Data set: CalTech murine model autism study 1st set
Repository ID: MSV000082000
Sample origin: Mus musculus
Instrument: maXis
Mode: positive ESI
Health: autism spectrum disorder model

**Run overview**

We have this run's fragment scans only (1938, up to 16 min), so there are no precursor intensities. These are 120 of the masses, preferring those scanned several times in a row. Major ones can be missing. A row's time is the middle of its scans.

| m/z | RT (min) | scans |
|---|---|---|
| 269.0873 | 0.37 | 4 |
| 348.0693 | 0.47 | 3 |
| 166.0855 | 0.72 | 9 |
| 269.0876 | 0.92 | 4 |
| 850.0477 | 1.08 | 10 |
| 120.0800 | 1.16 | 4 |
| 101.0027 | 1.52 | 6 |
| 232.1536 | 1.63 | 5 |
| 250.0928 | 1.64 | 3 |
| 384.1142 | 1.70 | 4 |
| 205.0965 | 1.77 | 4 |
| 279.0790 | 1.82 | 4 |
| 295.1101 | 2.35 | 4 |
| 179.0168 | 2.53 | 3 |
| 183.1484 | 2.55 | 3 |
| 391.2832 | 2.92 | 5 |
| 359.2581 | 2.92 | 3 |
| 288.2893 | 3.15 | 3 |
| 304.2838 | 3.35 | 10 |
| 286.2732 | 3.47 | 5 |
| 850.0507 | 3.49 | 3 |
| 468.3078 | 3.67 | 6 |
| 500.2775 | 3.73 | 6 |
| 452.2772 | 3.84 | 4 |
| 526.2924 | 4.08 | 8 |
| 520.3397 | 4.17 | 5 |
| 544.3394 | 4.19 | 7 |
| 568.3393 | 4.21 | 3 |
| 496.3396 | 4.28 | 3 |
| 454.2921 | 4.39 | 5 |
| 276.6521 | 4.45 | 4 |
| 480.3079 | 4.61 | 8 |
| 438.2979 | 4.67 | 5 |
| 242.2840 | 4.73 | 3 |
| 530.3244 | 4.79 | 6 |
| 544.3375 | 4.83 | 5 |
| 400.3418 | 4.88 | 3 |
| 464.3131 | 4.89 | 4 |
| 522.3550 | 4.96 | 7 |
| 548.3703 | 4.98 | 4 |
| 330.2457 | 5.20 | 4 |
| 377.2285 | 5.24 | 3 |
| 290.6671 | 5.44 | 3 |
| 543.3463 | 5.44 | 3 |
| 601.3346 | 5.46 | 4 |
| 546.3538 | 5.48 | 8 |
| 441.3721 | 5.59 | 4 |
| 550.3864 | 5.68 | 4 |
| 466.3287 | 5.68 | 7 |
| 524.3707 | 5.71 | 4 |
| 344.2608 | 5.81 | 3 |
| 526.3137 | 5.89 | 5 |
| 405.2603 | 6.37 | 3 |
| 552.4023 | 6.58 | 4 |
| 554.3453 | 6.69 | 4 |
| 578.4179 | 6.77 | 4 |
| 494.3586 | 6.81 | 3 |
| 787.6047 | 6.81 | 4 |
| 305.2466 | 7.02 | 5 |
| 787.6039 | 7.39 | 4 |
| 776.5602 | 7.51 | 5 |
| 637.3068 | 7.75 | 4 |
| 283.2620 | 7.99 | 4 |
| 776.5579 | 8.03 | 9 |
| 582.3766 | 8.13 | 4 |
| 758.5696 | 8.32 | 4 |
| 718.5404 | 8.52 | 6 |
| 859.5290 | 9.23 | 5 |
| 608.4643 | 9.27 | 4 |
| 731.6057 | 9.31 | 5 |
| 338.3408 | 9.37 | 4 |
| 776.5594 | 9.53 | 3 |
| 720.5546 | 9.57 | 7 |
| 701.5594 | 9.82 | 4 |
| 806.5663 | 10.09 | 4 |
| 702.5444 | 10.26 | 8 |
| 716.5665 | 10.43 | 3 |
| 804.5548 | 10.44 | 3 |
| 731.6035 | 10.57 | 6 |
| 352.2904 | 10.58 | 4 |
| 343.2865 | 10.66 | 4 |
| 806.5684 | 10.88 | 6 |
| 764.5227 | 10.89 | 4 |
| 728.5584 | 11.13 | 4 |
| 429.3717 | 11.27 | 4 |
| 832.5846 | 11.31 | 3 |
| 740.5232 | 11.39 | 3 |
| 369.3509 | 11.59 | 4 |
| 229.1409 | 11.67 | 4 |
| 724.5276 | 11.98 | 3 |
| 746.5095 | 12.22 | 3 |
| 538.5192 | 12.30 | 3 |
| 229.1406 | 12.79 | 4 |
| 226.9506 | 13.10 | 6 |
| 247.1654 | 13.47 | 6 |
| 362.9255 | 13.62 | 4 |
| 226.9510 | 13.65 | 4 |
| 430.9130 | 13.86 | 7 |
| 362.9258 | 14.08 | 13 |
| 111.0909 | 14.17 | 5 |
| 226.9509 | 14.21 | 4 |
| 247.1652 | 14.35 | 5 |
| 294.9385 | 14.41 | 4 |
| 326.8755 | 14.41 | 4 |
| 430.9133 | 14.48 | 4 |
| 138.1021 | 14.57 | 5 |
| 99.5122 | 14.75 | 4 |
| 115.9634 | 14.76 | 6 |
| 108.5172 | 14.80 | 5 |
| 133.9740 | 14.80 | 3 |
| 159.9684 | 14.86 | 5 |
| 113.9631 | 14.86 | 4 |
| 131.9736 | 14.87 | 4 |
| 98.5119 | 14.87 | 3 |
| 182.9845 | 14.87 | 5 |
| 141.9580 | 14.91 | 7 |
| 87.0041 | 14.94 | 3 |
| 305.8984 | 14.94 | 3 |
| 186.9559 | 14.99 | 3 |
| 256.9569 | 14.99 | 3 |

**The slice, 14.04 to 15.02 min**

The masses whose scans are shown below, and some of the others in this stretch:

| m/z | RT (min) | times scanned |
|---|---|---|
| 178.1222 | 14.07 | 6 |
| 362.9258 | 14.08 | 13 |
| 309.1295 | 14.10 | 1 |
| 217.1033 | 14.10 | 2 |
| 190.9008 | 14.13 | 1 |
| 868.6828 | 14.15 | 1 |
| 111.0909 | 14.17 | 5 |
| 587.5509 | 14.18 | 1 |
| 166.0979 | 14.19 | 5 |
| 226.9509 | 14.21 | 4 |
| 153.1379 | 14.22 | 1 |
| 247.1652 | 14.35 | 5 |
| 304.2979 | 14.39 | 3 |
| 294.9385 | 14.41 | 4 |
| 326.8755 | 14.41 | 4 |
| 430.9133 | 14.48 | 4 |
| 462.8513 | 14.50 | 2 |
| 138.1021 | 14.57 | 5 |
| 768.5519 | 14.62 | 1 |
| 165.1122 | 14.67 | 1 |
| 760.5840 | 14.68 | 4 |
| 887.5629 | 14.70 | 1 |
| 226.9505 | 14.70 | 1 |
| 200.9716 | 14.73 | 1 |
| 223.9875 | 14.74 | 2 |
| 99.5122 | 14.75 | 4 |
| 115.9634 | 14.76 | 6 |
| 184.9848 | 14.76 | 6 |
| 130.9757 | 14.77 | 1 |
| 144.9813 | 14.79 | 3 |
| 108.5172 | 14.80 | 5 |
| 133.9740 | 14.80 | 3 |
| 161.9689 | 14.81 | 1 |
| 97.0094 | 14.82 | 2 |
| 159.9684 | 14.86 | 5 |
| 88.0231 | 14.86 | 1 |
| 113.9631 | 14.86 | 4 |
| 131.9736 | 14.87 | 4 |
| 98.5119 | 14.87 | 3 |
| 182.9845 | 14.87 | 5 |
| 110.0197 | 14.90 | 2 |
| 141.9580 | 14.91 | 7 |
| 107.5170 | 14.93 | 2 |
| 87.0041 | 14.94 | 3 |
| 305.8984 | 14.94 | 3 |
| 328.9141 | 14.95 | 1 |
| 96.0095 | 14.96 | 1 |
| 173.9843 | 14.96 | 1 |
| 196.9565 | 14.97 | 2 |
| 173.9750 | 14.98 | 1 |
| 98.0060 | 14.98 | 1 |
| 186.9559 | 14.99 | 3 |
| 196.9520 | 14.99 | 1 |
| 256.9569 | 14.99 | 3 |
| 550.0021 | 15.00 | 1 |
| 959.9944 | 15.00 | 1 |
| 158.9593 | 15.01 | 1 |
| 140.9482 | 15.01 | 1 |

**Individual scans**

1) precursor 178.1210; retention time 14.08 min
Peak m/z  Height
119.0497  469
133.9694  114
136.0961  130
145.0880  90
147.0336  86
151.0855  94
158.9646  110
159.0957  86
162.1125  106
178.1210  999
Ion formula C11H16NO+; adduct and structure open. A better scan would help confirm this.

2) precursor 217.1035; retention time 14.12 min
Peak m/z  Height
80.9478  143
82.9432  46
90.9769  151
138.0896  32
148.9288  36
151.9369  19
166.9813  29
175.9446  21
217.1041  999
Reads as inorganic or metal-containing ion. (p = 0.80)

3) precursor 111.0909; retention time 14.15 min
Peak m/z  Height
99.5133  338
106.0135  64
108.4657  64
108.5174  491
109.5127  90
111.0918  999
Ion formula probably C6H11N2+. A better scan would help confirm this.

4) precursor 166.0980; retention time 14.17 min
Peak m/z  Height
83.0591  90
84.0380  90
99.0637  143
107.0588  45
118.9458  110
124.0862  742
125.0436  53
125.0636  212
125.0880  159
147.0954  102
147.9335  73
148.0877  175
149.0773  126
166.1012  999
Formula candidates: C8H12N3O+, score 0.11. Neutral losses: H2O to 148.0877, C2H2O to 124.0862.

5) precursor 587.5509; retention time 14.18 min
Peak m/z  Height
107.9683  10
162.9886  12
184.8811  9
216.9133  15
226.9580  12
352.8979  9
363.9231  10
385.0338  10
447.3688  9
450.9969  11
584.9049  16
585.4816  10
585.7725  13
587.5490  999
Ion formula probably C36H72N2NaO2+. Another ion of the same compound would help confirm this.

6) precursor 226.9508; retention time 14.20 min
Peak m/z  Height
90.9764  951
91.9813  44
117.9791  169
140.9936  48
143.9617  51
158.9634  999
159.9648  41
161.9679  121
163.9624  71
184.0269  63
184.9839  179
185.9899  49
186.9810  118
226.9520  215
Reads as salt cluster ion. (p = 0.80)

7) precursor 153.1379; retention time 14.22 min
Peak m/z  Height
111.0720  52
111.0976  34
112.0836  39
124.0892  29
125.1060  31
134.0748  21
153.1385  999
Ion formula probably C9H17N2+.

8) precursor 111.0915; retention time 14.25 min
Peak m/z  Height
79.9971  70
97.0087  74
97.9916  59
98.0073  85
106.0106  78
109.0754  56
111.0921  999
Ion formula probably C6H11N2+.

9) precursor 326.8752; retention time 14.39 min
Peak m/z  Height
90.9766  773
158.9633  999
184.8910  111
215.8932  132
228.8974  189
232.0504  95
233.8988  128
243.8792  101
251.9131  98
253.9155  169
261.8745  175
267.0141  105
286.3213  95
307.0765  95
Reads as inorganic or metal-containing ion. A better scan would help confirm this. (p = 0.72)

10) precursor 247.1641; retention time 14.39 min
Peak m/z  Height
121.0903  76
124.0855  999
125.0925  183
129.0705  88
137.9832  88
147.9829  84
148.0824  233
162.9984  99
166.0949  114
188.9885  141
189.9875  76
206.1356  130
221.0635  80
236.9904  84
Ion formula probably C12H19N6+. A better scan would help confirm this. (p = 0.86).
Peak formulas, by exact mass: 166.0949 C6H10N6+• | 124.0855 C6H10N3+ (C6H9N3 lost)

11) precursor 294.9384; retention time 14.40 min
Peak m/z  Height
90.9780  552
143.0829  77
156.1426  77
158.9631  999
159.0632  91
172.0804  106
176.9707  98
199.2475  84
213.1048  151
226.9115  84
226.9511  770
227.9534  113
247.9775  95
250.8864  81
Reads as salt cluster ion. (p = 0.97)

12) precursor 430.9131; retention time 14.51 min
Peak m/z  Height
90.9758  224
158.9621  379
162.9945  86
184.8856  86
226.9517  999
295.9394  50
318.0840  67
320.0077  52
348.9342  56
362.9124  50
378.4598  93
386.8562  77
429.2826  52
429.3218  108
Reads as salt cluster ion. (p = 0.80)

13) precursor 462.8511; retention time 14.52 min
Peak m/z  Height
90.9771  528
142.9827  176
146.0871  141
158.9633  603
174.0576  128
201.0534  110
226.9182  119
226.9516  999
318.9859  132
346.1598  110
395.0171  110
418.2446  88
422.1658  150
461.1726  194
Reads as inorganic or metal-containing ion. A better scan would help confirm this. (p = 0.77)

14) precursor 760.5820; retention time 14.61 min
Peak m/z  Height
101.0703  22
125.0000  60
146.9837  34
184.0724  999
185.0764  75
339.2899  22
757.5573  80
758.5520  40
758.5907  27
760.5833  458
Likely formula C42H82NO8P ([M+H]+, ion C42H83NO8P+). (p = 0.93). Likely class: Glycerophospholipids.
Peak formulas, by exact mass: 760.5833 C42H83NO8P+ precursor | 184.0724 C5H15NO4P+ | 125.0000 C2H6O4P+

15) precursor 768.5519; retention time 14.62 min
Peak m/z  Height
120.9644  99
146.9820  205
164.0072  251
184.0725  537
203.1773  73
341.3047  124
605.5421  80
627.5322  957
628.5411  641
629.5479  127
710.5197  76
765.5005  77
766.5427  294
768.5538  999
Ion formula probably C43H79NO8P+. (p = 0.82). Likely class: Glycerophospholipids.
Peak formulas, by exact mass: 768.5538 C43H79NO8P+ precursor | 629.5479 C41H73O4+ (C2H6NO4P lost) | 628.5411 C37H75NO4P+ (C6H4O4 lost) | 627.5322 C41H71O4+ (C2H8NO4P lost) | 341.3047 C21H41O3+ | 203.1773 C15H23+ | 184.0725 C5H15NO4P+

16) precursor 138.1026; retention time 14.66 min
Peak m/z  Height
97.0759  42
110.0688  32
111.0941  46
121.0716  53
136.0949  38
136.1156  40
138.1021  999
Ion formula probably C7H12N3+.

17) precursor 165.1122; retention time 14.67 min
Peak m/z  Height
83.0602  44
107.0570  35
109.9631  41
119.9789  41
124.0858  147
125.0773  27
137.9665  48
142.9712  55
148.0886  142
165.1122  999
Ion formula probably C8H13N4+. A better scan would help confirm this.

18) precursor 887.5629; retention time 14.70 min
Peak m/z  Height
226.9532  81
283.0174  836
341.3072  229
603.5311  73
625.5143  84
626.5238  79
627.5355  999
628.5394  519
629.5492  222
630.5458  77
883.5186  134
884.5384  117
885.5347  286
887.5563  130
Tentatively the lipid PI 38:4 (C47H83O13P, [M+H]+). The call may need more than this one scan. (p = 0.51).
Peak formulas, by exact mass: 887.5563 C47H84O13P+ precursor | 629.5492 C41H73O4+ | 628.5394 C41H72O4+• | 627.5355 C41H71O4+ | 603.5311 C39H71O4+

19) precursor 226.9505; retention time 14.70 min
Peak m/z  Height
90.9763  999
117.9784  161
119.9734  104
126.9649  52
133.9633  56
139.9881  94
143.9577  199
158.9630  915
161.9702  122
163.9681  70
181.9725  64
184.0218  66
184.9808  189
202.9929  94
Reads as salt cluster ion. (p = 0.80)

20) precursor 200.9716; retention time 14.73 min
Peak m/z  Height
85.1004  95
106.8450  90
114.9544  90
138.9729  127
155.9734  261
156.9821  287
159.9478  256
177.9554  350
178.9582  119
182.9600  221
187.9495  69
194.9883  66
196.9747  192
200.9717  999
Ion formula probably C9H3ClNaO2+.

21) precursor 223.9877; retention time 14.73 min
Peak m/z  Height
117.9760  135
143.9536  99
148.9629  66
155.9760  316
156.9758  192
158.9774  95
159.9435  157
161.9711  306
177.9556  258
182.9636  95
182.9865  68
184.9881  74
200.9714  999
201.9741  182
Reads as inorganic or metal-containing ion. (p = 0.80)

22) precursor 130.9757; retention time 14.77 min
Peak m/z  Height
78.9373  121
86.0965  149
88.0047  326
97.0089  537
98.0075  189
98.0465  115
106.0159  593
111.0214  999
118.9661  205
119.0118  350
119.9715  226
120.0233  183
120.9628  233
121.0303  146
No annotation.

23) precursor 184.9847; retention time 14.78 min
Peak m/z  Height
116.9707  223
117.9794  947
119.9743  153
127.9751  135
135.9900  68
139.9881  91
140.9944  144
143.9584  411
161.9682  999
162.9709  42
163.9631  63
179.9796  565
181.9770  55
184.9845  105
Reads as inorganic or metal-containing ion. (p = 0.80)

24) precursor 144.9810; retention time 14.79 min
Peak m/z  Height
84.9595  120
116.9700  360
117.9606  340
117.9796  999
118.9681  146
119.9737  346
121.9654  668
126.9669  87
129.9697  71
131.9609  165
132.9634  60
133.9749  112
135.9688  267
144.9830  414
Reads as inorganic or metal-containing ion. (p = 0.80)

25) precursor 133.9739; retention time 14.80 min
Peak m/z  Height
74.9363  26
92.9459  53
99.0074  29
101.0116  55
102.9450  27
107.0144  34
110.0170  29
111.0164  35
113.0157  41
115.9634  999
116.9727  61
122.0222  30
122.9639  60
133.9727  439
Reads as inorganic or metal-containing ion. (p = 0.80)

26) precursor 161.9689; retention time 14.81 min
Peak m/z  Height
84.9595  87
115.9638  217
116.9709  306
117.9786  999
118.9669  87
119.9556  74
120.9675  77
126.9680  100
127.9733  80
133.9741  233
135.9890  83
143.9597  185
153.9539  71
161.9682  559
Reads as inorganic or metal-containing ion. (p = 0.80)

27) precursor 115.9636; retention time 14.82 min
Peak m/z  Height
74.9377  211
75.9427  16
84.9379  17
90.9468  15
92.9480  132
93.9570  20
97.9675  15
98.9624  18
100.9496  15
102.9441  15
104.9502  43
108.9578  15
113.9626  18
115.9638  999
Reads as inorganic or metal-containing ion. A better scan would help confirm this. (p = 0.78)

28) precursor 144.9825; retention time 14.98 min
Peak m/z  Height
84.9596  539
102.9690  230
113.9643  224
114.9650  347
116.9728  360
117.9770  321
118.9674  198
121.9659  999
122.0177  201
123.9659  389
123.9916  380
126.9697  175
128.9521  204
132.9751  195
Ion formula probably C5H2N2NaS+. Much of the strong signal is not assigned to this ion.

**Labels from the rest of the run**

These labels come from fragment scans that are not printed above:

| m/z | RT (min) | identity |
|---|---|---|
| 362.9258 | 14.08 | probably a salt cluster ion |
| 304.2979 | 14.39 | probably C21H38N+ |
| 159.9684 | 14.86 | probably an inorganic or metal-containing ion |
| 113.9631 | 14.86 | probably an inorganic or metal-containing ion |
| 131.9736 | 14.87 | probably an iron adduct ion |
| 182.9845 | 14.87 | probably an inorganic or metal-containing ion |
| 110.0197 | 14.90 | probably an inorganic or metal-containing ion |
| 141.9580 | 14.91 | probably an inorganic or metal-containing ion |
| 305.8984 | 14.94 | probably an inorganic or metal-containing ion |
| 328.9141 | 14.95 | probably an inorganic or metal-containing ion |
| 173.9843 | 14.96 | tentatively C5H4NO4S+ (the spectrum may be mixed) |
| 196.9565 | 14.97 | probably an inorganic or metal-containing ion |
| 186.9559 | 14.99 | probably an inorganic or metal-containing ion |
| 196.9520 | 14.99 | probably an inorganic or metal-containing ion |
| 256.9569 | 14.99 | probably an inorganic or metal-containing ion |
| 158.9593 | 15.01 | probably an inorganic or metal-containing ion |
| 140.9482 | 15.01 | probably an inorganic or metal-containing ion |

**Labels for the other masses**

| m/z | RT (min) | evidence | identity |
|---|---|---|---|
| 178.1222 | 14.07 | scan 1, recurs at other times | probably C11H16NO+ (perhaps background, or a peak's tail) |
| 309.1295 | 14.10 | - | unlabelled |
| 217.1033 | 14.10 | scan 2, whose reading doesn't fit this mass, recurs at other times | unlabelled (perhaps background, or a peak's tail) |
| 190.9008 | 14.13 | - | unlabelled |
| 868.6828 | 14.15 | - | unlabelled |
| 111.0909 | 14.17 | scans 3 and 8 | tentatively C6H11N2+ |
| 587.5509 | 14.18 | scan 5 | tentatively C36H72N2NaO2+ |
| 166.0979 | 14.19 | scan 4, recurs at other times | unlabelled (perhaps background, or a peak's tail) |
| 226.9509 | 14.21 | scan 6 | probably a salt cluster ion |
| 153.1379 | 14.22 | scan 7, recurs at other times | tentatively C9H17N2+ (perhaps background, or a peak's tail) |
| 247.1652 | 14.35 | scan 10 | tentatively C12H19N6+ |
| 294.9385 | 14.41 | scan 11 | probably a salt cluster ion |
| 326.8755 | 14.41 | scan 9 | probably an inorganic or metal-containing ion |
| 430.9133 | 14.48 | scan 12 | probably a salt cluster ion |
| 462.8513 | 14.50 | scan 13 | probably an inorganic or metal-containing ion |
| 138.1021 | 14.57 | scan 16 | tentatively C7H12N3+ |
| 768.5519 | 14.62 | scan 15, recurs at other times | tentatively C43H79NO8P+ (perhaps background, or a peak's tail) |
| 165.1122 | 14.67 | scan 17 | tentatively C8H13N4+ |
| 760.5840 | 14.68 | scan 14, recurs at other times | probably C42H82NO8P [M+H]+ (perhaps background, or a peak's tail) |
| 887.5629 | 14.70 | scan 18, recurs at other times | tentatively PI 38:4, C47H83O13P [M+H]+ (perhaps background, or a peak's tail) |
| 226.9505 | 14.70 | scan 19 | probably a salt cluster ion |
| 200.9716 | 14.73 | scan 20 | tentatively C9H3ClNaO2+ |
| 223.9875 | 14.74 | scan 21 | probably an inorganic or metal-containing ion |
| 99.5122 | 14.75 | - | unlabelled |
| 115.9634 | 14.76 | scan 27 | probably an inorganic or metal-containing ion |
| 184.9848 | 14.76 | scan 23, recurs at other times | probably an inorganic or metal-containing ion (perhaps background, or a peak's tail) |
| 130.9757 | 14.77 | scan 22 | unlabelled |
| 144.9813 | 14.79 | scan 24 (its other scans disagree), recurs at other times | probably an inorganic or metal-containing ion (perhaps background, or a peak's tail) |
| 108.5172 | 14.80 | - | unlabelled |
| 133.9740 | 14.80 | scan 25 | probably an inorganic or metal-containing ion |
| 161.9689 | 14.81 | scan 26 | probably an inorganic or metal-containing ion |
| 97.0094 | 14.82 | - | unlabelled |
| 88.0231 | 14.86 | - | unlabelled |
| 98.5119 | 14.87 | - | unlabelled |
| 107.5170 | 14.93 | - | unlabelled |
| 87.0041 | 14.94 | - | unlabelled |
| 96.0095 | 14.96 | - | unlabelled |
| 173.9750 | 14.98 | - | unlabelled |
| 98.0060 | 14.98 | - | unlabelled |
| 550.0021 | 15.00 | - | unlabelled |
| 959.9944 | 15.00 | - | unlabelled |